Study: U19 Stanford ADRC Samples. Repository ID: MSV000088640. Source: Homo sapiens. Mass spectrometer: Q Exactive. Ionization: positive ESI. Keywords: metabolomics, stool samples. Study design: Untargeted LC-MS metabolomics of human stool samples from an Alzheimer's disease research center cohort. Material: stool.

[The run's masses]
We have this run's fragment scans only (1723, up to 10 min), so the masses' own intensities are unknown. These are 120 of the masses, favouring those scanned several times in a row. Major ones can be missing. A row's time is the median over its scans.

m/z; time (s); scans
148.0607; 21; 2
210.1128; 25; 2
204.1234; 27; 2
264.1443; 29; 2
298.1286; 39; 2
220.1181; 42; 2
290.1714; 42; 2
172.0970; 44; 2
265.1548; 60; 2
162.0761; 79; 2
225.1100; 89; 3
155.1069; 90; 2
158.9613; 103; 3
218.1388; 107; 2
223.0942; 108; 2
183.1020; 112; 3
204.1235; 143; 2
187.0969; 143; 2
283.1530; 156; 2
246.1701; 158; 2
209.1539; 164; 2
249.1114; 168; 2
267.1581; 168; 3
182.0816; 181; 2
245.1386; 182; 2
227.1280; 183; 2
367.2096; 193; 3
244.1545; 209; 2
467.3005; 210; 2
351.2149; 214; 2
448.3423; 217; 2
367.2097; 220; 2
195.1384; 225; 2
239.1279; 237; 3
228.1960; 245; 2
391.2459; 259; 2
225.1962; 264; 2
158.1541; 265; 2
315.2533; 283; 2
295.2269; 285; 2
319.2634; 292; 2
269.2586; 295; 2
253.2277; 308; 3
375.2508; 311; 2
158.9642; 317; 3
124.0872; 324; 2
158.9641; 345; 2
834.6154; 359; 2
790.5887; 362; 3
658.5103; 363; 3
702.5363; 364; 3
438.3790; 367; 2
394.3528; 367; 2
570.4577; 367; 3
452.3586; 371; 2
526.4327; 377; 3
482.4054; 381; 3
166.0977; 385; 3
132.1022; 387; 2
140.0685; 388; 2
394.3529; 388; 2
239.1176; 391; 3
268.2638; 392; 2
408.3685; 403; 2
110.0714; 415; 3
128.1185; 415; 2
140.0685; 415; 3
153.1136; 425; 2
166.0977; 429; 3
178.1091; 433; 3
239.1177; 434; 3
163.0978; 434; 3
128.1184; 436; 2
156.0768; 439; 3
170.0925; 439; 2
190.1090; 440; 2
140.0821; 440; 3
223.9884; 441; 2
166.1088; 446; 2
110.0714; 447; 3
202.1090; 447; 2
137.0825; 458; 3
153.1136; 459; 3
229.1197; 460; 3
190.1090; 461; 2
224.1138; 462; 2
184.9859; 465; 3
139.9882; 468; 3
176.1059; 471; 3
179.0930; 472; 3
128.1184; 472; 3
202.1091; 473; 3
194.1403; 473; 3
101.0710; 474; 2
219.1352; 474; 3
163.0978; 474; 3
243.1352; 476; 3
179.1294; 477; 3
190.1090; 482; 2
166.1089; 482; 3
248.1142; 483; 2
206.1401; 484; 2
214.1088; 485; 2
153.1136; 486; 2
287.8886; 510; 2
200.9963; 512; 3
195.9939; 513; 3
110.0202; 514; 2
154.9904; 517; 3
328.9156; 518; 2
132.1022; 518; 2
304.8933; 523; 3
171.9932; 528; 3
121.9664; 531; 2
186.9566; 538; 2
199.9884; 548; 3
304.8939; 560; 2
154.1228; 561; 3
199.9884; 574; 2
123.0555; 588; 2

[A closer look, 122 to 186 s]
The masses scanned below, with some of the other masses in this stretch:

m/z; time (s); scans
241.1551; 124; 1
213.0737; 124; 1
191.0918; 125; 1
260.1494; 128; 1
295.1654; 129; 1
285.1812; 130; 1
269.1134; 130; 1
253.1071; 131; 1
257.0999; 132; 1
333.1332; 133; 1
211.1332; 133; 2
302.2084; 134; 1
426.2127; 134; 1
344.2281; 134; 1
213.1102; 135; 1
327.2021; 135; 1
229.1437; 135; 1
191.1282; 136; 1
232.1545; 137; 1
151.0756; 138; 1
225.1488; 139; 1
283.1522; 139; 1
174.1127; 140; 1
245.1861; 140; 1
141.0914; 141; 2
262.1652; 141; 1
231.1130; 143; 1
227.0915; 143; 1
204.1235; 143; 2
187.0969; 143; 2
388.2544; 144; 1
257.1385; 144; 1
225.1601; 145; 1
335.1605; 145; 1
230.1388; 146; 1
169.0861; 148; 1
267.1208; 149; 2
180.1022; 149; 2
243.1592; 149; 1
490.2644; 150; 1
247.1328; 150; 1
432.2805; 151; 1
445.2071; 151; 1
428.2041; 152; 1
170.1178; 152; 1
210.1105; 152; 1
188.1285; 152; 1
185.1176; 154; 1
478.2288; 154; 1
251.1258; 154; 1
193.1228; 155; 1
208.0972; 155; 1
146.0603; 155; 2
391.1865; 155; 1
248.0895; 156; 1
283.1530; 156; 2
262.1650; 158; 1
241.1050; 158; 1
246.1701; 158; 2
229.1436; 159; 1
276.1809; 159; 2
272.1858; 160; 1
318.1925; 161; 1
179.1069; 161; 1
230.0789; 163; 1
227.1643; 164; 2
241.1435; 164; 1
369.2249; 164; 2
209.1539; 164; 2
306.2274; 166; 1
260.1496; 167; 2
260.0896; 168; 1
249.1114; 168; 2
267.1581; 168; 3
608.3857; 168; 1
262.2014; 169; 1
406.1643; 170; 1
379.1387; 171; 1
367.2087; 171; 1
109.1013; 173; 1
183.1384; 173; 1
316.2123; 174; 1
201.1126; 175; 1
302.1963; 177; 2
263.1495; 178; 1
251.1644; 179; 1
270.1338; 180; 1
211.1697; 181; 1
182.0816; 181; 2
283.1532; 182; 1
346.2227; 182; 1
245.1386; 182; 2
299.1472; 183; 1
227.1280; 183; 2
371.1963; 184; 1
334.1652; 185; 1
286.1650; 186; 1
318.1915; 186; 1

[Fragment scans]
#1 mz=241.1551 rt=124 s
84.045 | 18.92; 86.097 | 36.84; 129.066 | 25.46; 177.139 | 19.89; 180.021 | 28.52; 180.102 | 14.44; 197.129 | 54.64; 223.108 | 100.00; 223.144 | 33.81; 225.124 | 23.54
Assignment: C12H21N2O3+; most likely C12H20N2O3 as [M+H]+. No structure assigned. (p = 0.83). Likely class: Carboxylic acids and derivatives.
Peaks: 225.124 = C11H17N2O3+ loss of CH4; 223.144 = C12H19N2O2+ loss of H2O; 197.129 = C10H17N2O2+ loss of C2H4O; 180.102 = C10H14NO2+ loss of C2H7NO; 177.139 = C11H17N2+ loss of CH2O2 + H2O; 129.066 = C5H9N2O2+; 86.097 = C5H12N+; 84.045 = C4H6NO+

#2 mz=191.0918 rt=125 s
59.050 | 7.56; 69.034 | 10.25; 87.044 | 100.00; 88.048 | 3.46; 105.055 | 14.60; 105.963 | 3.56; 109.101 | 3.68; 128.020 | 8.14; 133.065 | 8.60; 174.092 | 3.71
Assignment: C8H15O5+; most likely C8H14O5 as [M+H]+. No structure assigned. (p = 0.74).
Peaks: 105.055 = C4H9O3+ loss of C4H6O2; 87.044 = C4H7O2+; 69.034 = C4H5O+; 59.050 = C3H7O+

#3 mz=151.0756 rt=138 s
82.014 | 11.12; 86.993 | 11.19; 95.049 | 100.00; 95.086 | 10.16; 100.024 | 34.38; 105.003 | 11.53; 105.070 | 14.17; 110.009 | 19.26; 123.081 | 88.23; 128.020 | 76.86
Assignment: Ion formula C9H11O2+; adduct and structure open. (p = 0.96).
Peaks: 123.081 = C8H11O+ loss of CO; 105.070 = C8H9+ loss of CH2O2; 95.086 = C7H11+ loss of C2O2; 95.049 = C6H7O+ loss of C3H4O

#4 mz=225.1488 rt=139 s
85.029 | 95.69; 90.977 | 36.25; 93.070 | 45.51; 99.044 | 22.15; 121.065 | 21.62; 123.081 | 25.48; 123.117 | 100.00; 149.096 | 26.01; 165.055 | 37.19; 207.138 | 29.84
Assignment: C13H21O3+; most likely C13H20O3 as [M+H]+. No structure assigned. (p = 0.94).
Peaks: 207.138 = C13H19O2+ loss of H2O; 149.096 = C10H13O+ loss of C3H8O2; 123.117 = C9H15+; 123.081 = C8H11O+; 121.065 = C8H9O+; 99.044 = C5H7O2+; 93.070 = C7H9+; 85.029 = C4H5O2+

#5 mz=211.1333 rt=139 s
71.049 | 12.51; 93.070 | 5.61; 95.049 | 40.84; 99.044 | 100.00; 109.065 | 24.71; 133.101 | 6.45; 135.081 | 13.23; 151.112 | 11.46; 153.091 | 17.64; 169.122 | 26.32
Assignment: Ion formula C12H19O3+; adduct and structure open. (p = 1.00).
Peaks: 169.122 = C10H17O2+ loss of C2H2O; 153.091 = C9H13O2+ loss of C3H6O; 151.112 = C10H15O+ loss of C2H4O2; 135.081 = C9H11O+ loss of C3H8O2; 133.101 = C10H13+ loss of C2H6O3; 109.065 = C7H9O+; 99.044 = C5H7O2+; 95.049 = C6H7O+; 93.070 = C7H9+; 71.049 = C4H7O+

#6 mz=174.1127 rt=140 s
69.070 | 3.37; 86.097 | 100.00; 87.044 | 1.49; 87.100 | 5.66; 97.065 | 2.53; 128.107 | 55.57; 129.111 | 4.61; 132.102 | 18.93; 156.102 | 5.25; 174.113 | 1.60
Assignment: N-acetyl-l-leucine, C8H15NO3, [M+H]+, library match (level 2). SMILES CC(=O)NC(CC(C)C)C(=O)O The spectrum does not separate it from N-Acetyl-D-allo-isoleucine (CCC(C)C(N=C(C)O)C(=O)O).
Peaks: 174.113 = precursor; 156.102 = C8H14NO2+ loss of H2O; 132.102 = C6H14NO2+ loss of C2H2O; 128.107 = C7H14NO+ loss of CH2O2; 86.097 = C5H12N+ loss of C3H4O3

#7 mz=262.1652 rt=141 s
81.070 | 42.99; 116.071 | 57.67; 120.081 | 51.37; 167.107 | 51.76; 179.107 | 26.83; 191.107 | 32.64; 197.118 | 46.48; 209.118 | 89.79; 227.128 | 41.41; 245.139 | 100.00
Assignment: Ion formula C12H24NO5+; adduct and structure open. (p = 1.00).
Peaks: 245.139 = C12H21O5+ loss of NH3; 227.128 = C12H19O4+ loss of H2O + NH3; 209.118 = C12H17O3+ loss of 2 H2O + NH3; 197.118 = C11H17O3+; 191.107 = C12H15O2+; 179.107 = C11H15O2+; 167.107 = C10H15O2+; 81.070 = C6H9+

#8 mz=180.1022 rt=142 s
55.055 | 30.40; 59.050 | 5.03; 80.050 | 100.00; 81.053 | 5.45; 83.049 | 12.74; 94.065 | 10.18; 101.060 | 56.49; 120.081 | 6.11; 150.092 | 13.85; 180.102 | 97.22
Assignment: Ion formula C10H14NO2+; adduct and structure open. (p = 0.99).
Peaks: 180.102 = precursor; 150.092 = C9H12NO+ loss of CH2O; 120.081 = C8H10N+ loss of C2H4O2; 101.060 = C5H9O2+ loss of C5H5N; 94.065 = C6H8N+ loss of C4H6O2; 83.049 = C5H7O+ loss of C5H7NO; 80.050 = C5H6N+; 59.050 = C3H7O+; 55.055 = C4H7+

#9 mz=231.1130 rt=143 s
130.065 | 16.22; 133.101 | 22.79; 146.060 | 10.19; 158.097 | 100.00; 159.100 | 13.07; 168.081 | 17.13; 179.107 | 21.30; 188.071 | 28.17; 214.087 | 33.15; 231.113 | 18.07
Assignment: Tentative: Tetrahydroharman-3-carboxylic acid (C13H14N2O2, [M+H]+), CC1NC(C(=O)O)Cc2c1[nH]c1ccccc21, or a close isomer. Compound class: Alkaloids and derivatives > Harmala alkaloids.
Peaks: 231.113 = precursor; 214.087 = C13H12NO2+ loss of NH3; 188.071 = C11H10NO2+ loss of C2H5N; 168.081 = C12H10N+ loss of CH5NO2; 158.097 = C11H12N+ loss of C2H3NO2; 146.060 = C9H8NO+ loss of C4H7NO; 130.065 = C9H8N+

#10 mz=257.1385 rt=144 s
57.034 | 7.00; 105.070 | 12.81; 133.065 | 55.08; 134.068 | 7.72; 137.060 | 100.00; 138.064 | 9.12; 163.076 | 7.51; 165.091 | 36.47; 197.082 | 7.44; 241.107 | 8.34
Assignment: C13H21O5+; most likely C13H20O5 as [M+H]+. No structure assigned. (p = 0.98).
Peaks: 241.107 = C12H17O5+ loss of CH4; 197.082 = C10H13O4+ loss of C3H8O; 165.091 = C10H13O2+ loss of C3H8O3; 163.076 = C10H11O2+; 137.060 = C8H9O2+; 133.065 = C9H9O+; 105.070 = C8H9+; 57.034 = C3H5O+
Chance of each structure for C13H20O5 [M+H]+: 0.18 2-[4-(3-Hydroxypropyl)-2-methoxyphenoxy]-1,3-propanediol, COc1cc(CCCO)ccc1OC(CO)CO; 0.82 other

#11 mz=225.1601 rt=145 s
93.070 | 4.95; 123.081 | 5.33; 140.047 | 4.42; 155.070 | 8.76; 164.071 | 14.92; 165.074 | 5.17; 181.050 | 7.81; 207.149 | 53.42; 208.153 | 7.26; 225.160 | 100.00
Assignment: C12H21N2O2+; most likely C12H20N2O2 as [M+H]+. No structure assigned. (p = 0.94).
Peaks: 225.160 = precursor; 207.149 = C12H19N2O+ loss of H2O; 123.081 = C8H11O+; 93.070 = C7H9+

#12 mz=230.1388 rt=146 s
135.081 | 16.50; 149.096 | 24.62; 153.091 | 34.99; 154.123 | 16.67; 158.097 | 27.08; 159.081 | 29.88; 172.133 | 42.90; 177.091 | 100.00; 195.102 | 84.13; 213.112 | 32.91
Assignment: Ion formula C11H20NO4+; adduct and structure open. (p = 1.00).
Peaks: 213.112 = C11H17O4+ loss of NH3; 195.102 = C11H15O3+ loss of H2O + NH3; 177.091 = C11H13O2+ loss of 2 H2O + NH3; 172.133 = C9H18NO2+ loss of C2H2O2; 159.081 = C11H11O+; 158.097 = C11H12N+; 154.123 = C9H16NO+ loss of C2H4O3; 153.091 = C9H13O2+ loss of C2H7NO2; 149.096 = C10H13O+; 135.081 = C9H11O+

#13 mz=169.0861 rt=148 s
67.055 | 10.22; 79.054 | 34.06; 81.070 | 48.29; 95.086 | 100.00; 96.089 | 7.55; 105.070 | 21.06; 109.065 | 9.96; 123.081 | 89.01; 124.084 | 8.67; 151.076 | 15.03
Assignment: Level 3: related to the [M+H]+ ion of Terrein, CCCC1CC(=O)C(=O)C1=O, with +CH2 (+14.0157 Da). Formula C9H12O3, [M+H]+. Most simply one more CH2 (methylated form or homolog), position undetermined. The formula is firmer than the structure.
Peaks: 151.076 = C9H11O2+ loss of H2O; 123.081 = C8H11O+ loss of CH2O2; 109.065 = C7H9O+ loss of C2H4O2; 105.070 = C8H9+ loss of CH2O2 + H2O; 95.086 = C7H11+ loss of C2H2O3; 81.070 = C6H9+ loss of C3H4O3; 79.054 = C6H7+ loss of C3H6O3; 67.055 = C5H7+

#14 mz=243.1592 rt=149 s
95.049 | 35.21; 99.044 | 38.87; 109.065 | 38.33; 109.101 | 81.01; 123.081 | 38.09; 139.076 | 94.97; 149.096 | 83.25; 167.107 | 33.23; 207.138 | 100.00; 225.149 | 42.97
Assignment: Formula only (level 4): ion C13H23O4+; adduct uncertain.
Peaks: 225.149 = C13H21O3+ loss of H2O; 207.138 = C13H19O2+ loss of 2 H2O; 167.107 = C10H15O2+ loss of C3H8O2; 149.096 = C10H13O+; 139.076 = C8H11O2+; 123.081 = C8H11O+; 109.101 = C8H13+; 109.065 = C7H9O+; 99.044 = C5H7O2+; 95.049 = C6H7O+

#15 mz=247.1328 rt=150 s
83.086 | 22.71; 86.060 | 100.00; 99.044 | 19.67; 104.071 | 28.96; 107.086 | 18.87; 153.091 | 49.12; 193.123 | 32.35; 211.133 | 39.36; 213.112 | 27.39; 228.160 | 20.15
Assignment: Ion formula C15H19O3+; adduct and structure open. A better scan would help confirm this.

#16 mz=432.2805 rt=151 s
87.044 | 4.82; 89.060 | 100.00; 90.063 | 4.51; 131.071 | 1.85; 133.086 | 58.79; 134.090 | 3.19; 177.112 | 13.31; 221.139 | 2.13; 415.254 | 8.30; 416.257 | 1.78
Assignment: [M+NH4]+ of C18H38O10, probably Nonaethylene glycol, OCCOCCOCCOCCOCCOCCOCCOCCOCCO. (p = 0.88). Likely class: Organooxygen compounds.
Peaks: 415.254 = C18H39O10+ loss of NH3; 177.112 = C8H17O4+ (*CCOCCOCCOCCO); 133.086 = C6H13O3+ (*CCOCCOCCO); 89.060 = C4H9O2+ (*CCOCCO); 87.044 = C4H7O2+
Chance of each structure for C18H38O10 [M+NH4]+: 0.88 Nonaethylene glycol, OCCOCCOCCOCCOCCOCCOCCOCCOCCO; 0.12 other

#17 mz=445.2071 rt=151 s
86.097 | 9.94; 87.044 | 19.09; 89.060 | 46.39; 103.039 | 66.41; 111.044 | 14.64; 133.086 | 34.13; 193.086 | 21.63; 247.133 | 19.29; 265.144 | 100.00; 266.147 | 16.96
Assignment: [M+H]+ of C21H32O10; a weak lead is dihydrophaseic acid 4-O-glucoside, CC(C=CC1(O)C2(C)COC1(C)CC(OC1OC(CO)C(O)C(O)C1O)C2)=CC(=O)O or something close to it. (p = 0.57).
Peaks: 265.144 = C15H21O4+; 247.133 = C15H19O3+; 193.086 = C11H13O3+; 133.086 = C6H13O3+; 111.044 = C6H7O2+; 103.039 = C4H7O3+; 89.060 = C4H9O2+; 87.044 = C4H7O2+
Chance of each structure for C21H32O10 [M+H]+: 0.27 dihydrophaseic acid 4-O-glucoside, CC(C=CC1(O)C2(C)COC1(C)CC(OC1OC(CO)C(O)C(O)C1O)C2)=CC(=O)O; 0.73 other

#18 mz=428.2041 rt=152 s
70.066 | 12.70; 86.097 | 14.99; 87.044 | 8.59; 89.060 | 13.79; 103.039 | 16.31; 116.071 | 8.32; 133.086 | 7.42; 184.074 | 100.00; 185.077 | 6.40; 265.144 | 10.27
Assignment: Tentatively the lipid LPC 9:1;O2 (C17H34NO9P, [M+H]+). (p = 0.58).
Peaks: 265.144 = C15H21O4+; 184.074 = C5H15NO4P+; 133.086 = C6H13O3+; 116.071 = C5H10NO2+; 103.039 = C4H7O3+; 89.060 = C4H9O2+; 87.044 = C4H7O2+; 86.097 = C5H12N+; 70.066 = C4H8N+

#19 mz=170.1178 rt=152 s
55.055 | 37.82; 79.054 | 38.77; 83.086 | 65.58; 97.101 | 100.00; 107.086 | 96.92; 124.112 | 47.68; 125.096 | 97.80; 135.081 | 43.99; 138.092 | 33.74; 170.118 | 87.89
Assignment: Ion formula C9H16NO2+; adduct and structure open. (p = 1.00).
Peaks: 170.118 = precursor; 138.092 = C8H12NO+ loss of CH4O; 135.081 = C9H11O+ loss of H2O + NH3; 125.096 = C8H13O+ loss of CH3NO; 124.112 = C8H14N+ loss of CH2O2; 107.086 = C8H11+ loss of CH5NO2; 97.101 = C7H13+ loss of C2H3NO2; 83.086 = C6H11+ loss of C3H5NO2; 79.054 = C6H7+ loss of C3H9NO2; 55.055 = C4H7+

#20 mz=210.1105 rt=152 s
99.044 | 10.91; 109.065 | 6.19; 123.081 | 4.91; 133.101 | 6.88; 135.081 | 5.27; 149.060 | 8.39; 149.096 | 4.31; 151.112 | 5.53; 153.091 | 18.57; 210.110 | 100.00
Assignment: Ion formula C9H17NNaO3+; adduct and structure open. This ion alone may not settle the call. (p = 0.91).
Peaks: 210.110 = precursor; 153.091 = C9H13O2+; 135.081 = C9H11O+; 123.081 = C8H11O+; 109.065 = C7H9O+; 99.044 = C5H7O2+

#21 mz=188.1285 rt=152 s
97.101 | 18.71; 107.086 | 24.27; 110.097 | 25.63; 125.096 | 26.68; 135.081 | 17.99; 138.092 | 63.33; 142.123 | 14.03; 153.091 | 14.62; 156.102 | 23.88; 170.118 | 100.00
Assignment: C9H18NO3+; most likely C9H17NO3 as [M+H]+. No structure assigned. (p = 0.93).
Peaks: 170.118 = C9H16NO2+ loss of H2O; 156.102 = C8H14NO2+ loss of CH4O; 153.091 = C9H13O2+ loss of H2O + NH3; 142.123 = C8H16NO+ loss of CH2O2; 138.092 = C8H12NO+; 135.081 = C9H11O+ loss of 2 H2O + NH3; 125.096 = C8H13O+ loss of CH5NO2; 110.097 = C7H12N+ loss of C2H6O3; 107.086 = C8H11+; 97.101 = C7H13+ loss of C2H5NO3

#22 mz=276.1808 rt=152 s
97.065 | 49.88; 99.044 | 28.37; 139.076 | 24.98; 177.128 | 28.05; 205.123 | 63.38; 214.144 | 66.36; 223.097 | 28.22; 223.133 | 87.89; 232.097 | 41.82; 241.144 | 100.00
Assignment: Ion formula C13H26NO5+; adduct and structure open. (p = 0.99).
Peaks: 241.144 = C13H21O4+ loss of H2O + NH3; 223.133 = C13H19O3+ loss of 2 H2O + NH3; 214.144 = C11H20NO3+ loss of C2H6O2; 205.123 = C13H17O2+; 177.128 = C12H17O+; 139.076 = C8H11O2+; 99.044 = C5H7O2+; 97.065 = C6H9O+

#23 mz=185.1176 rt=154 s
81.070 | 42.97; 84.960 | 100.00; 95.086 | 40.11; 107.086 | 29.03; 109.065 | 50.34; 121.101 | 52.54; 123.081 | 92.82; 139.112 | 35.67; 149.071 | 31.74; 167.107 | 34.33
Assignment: C10H17O3+; most likely C10H16O3 as [M+H]+. No structure assigned. (p = 0.78).
Peaks: 167.107 = C10H15O2+ loss of H2O; 139.112 = C9H15O+ loss of CH2O2; 123.081 = C8H11O+ loss of C2H6O2; 121.101 = C9H13+ loss of CH2O2 + H2O; 109.065 = C7H9O+ loss of C3H8O2; 107.086 = C8H11+ loss of C2H6O3; 95.086 = C7H11+ loss of C3H6O3; 81.070 = C6H9+

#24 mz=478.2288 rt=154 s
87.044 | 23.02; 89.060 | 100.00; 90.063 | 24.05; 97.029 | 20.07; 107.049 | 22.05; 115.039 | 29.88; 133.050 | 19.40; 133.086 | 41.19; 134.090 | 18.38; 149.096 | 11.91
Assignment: Likely CC(CCc1ccc(O)cc1)OC1OC(COC2OCC(O)(CO)C2O)C(O)C(O)C1O or a close isomer (C21H32O11, [M+NH4]+). (p = 0.85).
Peaks: 149.096 = C10H13O+; 133.086 = C6H13O3+; 133.050 = C5H9O4+; 115.039 = C5H7O3+; 107.049 = C7H7O+; 97.029 = C5H5O2+; 89.060 = C4H9O2+; 87.044 = C4H7O2+
Chance of each structure for C21H32O11 [M+NH4]+: 0.22 CC(CCc1ccc(O)cc1)OC1OC(COC2OCC(O)(CO)C2O)C(O)C(O)C1O; 0.78 other

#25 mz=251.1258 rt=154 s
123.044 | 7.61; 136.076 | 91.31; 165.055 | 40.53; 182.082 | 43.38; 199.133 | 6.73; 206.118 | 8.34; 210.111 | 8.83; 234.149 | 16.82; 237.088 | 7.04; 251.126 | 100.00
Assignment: Ion formula probably C12H20NaO4+. A better scan would help confirm this.

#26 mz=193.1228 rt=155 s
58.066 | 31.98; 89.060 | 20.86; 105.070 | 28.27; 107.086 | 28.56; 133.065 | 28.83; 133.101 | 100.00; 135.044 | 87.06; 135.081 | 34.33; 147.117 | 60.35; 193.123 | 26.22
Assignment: C12H17O2+; most likely C12H16O2 as [M+H]+. No structure assigned. (p = 0.79).
Peaks: 193.123 = precursor; 147.117 = C11H15+ loss of CH2O2; 135.081 = C9H11O+ loss of C3H6O; 135.044 = C8H7O2+ loss of C4H10; 133.101 = C10H13+ loss of C2H4O2; 133.065 = C9H9O+ loss of C3H8O; 107.086 = C8H11+ loss of C4H6O2; 105.070 = C8H9+ loss of C4H8O2

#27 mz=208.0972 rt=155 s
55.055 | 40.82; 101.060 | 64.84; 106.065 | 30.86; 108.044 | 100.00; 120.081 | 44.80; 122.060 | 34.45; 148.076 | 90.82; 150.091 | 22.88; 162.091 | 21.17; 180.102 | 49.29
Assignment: Ion formula probably C11H14NO3+. (p = 0.63).
Peaks: 180.102 = C10H14NO2+ loss of CO; 162.091 = C10H12NO+ loss of CH2O2; 150.091 = C9H12NO+ loss of C2H2O2; 148.076 = C9H10NO+ loss of C2H4O2; 122.060 = C7H8NO+ loss of C4H6O2; 120.081 = C8H10N+ loss of C3H4O3; 108.044 = C6H6NO+; 106.065 = C7H8N+; 101.060 = C5H9O2+; 55.055 = C4H7+

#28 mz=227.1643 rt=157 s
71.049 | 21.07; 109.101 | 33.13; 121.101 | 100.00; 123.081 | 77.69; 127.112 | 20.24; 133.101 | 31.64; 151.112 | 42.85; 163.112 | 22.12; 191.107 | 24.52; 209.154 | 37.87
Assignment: C13H23O3+; most likely C13H22O3 as [M+H]+. No structure assigned. (p = 0.97).
Peaks: 209.154 = C13H21O2+ loss of H2O; 163.112 = C11H15O+; 151.112 = C10H15O+ loss of C3H8O2; 133.101 = C10H13+; 127.112 = C8H15O+; 123.081 = C8H11O+; 121.101 = C9H13+; 109.101 = C8H13+; 71.049 = C4H7O+

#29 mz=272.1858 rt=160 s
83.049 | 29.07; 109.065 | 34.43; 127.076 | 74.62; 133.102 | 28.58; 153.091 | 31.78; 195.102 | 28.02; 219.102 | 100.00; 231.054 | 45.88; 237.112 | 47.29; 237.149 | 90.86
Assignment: Ion formula C14H26NO4+; adduct and structure open. (p = 0.99).
Peaks: 237.149 = C14H21O3+ loss of H2O + NH3; 195.102 = C11H15O3+; 153.091 = C9H13O2+; 133.102 = C10H13+; 127.076 = C7H11O2+; 109.065 = C7H9O+; 83.049 = C5H7O+

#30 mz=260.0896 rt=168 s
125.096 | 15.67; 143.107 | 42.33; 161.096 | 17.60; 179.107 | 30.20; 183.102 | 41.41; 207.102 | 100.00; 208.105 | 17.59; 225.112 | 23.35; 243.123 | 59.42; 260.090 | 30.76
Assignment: C12H15NNaO4+; most likely C12H15NO4 as [M+Na]+. No structure assigned. This ion alone may not settle the call. (p = 0.80).
Peaks: 260.090 = precursor; 207.102 = C12H15O3+ loss of NNaO; 183.102 = C10H15O3+ loss of C2NNaO; 179.107 = C11H15O2+ loss of CNNaO2; 161.096 = C11H13O+ loss of CH2NNaO3; 125.096 = C8H13O+

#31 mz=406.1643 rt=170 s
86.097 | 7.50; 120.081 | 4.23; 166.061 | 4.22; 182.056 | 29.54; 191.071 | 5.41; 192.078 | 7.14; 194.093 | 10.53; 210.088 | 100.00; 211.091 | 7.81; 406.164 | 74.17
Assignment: Ranked ion formulas (unconfirmed): C16H28N3O7S+ 0.60. The first would be C16H27N3O7S as [M+H]+. Under C16H28N3O7S+: fragment formulas: 210.088 C9H12N3O3+, 194.093 C9H12N3O2+, 192.078 C9H10N3O2+, 191.071 C11H11O3+, 182.056 C7H8N3O3+, 166.061 C7H8N3O2+, 120.081 C8H10N+, 86.097 C5H12N+.

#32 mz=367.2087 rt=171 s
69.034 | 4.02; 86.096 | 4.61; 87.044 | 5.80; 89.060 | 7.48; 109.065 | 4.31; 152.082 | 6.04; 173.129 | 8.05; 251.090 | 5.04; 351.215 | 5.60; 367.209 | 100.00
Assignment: Ranked ion formulas (unconfirmed): C16H27N6O4+ 0.65. The first would be C16H26N6O4 as [M+H]+. Under C16H27N6O4+: fragment formulas: 251.090 C9H11N6O3+, 173.129 C8H17N2O2+, 152.082 C7H10N3O+, 109.065 C7H9O+, 87.044 C4H7O2+, 86.096 C5H12N+, 69.034 C4H5O+.

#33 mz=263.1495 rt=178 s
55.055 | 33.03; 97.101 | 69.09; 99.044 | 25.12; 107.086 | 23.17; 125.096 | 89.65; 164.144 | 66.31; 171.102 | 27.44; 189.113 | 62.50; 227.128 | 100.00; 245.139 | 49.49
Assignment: Level 4: C12H22O6 | [M+H]+.
Peaks: 245.139 = C12H21O5+ loss of H2O; 227.128 = C12H19O4+ loss of 2 H2O; 189.113 = C9H17O4+ loss of C3H6O2; 171.102 = C9H15O3+ loss of C3H8O3; 125.096 = C8H13O+; 107.086 = C8H11+; 99.044 = C5H7O2+; 97.101 = C7H13+; 55.055 = C4H7+

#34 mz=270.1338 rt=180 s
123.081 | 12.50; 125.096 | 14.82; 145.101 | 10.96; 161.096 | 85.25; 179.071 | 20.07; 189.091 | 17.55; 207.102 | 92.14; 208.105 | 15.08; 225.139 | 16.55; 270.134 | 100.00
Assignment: Ion formula C13H20NO5+; adduct and structure open. (p = 0.98).
Peaks: 270.134 = precursor; 207.102 = C12H15O3+ loss of CH5NO2; 189.091 = C12H13O2+; 179.071 = C10H11O3+ loss of C3H9NO2; 161.096 = C11H13O+; 145.101 = C11H13+; 125.096 = C8H13O+; 123.081 = C8H11O+

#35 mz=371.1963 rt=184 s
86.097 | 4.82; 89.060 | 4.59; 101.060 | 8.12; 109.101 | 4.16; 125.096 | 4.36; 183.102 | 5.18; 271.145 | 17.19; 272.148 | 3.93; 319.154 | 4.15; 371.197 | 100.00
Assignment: Ranked ion formulas (unconfirmed): C21H27N2O4+ 0.36. Low-mass fragments fit 125.096 C8H13O+, 109.101 C8H13+, 101.060 C5H9O2+, 89.060 C4H9O2+, 86.097 C5H12N+.

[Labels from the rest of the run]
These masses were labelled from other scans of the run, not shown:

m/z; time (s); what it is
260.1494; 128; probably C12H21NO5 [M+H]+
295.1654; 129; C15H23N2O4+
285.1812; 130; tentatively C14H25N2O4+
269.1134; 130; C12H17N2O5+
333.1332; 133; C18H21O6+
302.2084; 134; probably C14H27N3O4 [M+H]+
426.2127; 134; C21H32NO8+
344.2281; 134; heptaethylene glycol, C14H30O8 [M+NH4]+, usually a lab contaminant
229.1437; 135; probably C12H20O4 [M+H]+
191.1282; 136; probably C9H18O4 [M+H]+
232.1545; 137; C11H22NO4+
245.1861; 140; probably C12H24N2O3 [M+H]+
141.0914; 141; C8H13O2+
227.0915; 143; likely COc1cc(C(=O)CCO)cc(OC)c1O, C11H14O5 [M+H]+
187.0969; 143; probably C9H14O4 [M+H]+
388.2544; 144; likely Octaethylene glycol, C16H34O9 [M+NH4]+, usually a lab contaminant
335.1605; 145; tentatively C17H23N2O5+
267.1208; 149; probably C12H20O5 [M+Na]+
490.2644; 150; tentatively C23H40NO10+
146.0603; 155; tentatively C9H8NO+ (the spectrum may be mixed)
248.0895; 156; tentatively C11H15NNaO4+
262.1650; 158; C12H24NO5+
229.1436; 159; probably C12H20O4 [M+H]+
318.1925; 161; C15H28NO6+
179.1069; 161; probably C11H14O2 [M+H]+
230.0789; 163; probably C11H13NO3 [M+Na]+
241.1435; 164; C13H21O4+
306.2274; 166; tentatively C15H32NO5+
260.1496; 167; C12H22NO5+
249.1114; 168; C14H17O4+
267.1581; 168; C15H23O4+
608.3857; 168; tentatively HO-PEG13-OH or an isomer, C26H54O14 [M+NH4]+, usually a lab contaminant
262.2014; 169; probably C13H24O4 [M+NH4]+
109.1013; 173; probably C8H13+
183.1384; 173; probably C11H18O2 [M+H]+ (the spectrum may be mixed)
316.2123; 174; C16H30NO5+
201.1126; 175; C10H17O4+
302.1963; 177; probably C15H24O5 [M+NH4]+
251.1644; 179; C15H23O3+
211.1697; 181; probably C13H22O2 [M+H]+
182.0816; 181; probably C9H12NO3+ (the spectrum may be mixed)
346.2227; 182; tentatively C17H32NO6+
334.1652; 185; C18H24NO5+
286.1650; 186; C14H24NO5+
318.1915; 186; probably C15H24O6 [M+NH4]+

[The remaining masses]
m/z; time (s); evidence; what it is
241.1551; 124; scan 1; probably C12H20N2O3 [M+H]+
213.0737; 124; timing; probably [M+Na]+ of the molecule that gives 191.0918 (C8H14O5)
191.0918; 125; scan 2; probably C8H14O5 [M+H]+
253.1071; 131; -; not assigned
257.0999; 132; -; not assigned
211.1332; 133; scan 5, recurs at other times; C12H19O3+ (perhaps background, or a peak's tail)
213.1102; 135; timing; probably [M+Na]+ of the molecule that gives 191.1282 (C9H18O4)
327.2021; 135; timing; probably [M+H]+ of the molecule that gives 344.2281 (heptaethylene glycol), usually a lab contaminant
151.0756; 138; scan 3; C9H11O2+
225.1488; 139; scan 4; probably C13H20O3 [M+H]+
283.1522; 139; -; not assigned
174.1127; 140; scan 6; putatively N-acetyl-l-leucine or an isomer, C8H15NO3 [M+H]+
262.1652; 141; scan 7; C12H24NO5+
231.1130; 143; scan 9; tentatively Tetrahydroharman-3-carboxylic acid or an isomer, C13H14N2O2 [M+H]+
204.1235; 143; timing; probably [M+NH4]+ of the molecule that gives 187.0969 (C9H14O4)
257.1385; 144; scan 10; probably C13H20O5 [M+H]+
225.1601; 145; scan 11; probably C12H20N2O2 [M+H]+
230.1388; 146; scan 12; C11H20NO4+
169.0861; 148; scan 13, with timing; probably [M+H-H2O]+ of the molecule that gives 187.0969 (C9H14O4)
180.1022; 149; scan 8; C10H14NO2+
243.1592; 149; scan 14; C13H23O4+
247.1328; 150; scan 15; probably C15H19O3+
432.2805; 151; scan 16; likely Nonaethylene glycol, C18H38O10 [M+NH4]+, usually a lab contaminant
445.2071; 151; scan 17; tentatively dihydrophaseic acid 4-O-glucoside or an isomer, C21H32O10 [M+H]+
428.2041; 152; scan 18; tentatively LPC 9:1;O2, C17H34NO9P [M+H]+
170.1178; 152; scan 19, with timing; probably [M+H-H2O]+ of the molecule that gives 188.1285 (C9H17NO3)
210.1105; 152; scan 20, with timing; probably [M+Na]+ of the molecule that gives 188.1285 (C9H17NO3)
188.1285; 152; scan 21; probably C9H17NO3 [M+H]+
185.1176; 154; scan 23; probably C10H16O3 [M+H]+
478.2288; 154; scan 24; likely CC(CCc1ccc(O)cc1)OC1OC(COC2OCC(O)(CO)C2O)C(O)C(O)C1O or an isomer, C21H32O11 [M+NH4]+
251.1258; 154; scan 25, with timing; probably [M+Na]+ of the molecule that gives 229.1436 (C12H20O4)
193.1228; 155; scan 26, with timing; probably [M+H-2H2O]+ of the molecule that gives 229.1436 (C12H20O4)
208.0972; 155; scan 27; tentatively C11H14NO3+
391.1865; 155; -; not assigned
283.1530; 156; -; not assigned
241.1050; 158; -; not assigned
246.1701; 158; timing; probably [M+NH4]+ of the molecule that gives 229.1436 (C12H20O4)
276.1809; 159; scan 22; C13H26NO5+
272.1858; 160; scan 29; C14H26NO4+
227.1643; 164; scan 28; probably C13H22O3 [M+H]+
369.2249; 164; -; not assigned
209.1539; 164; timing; probably [M+H-H2O]+ of the molecule that gives 227.1643 (C13H22O3)
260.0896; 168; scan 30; probably C12H15NO4 [M+Na]+
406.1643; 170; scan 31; not assigned
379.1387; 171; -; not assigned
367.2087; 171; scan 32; not assigned
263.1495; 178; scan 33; probably C12H22O6 [M+H]+
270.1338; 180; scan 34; C13H20NO5+
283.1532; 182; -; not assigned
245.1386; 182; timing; probably [M+H-H2O]+ of the molecule that gives 263.1495 (C12H22O6)
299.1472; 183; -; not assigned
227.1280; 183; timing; probably [M+H-2H2O]+ of the molecule that gives 263.1495 (C12H22O6)
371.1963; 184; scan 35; not assigned

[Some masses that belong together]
- At 125 s, 2 masses probably come from one molecule, C8H14O5: 191.0918 [M+H]+ and 213.0737 [M+Na]+.
- At 134 s, 2 masses probably come from one molecule, heptaethylene glycol (C14H30O8), usually a lab contaminant: 344.2281 [M+NH4]+ and 327.2021 [M+H]+.
- At 136 s, 2 masses probably come from one molecule, C9H18O4: 191.1282 [M+H]+ and 213.1102 [M+Na]+.
- At 143 s, 3 masses probably come from one molecule, C9H14O4: 187.0969 [M+H]+, 204.1235 [M+NH4]+ and 169.0861 [M+H-H2O]+.
- At 152 s, 3 masses probably come from one molecule, C9H17NO3: 188.1285 [M+H]+, 210.1105 [M+Na]+ and 170.1178 [M+H-H2O]+.
- At 159 s, 4 masses probably come from one molecule, C12H20O4: 229.1436 [M+H]+, 251.1258 [M+Na]+, 246.1701 [M+NH4]+ and 193.1228 [M+H-2H2O]+.
- At 164 s, 2 masses probably come from one molecule, C13H22O3: 227.1643 [M+H]+ and 209.1539 [M+H-H2O]+.
- At 178 s, 3 masses probably come from one molecule, C12H22O6: 263.1495 [M+H]+, 245.1386 [M+H-H2O]+ and 227.1280 [M+H-2H2O]+.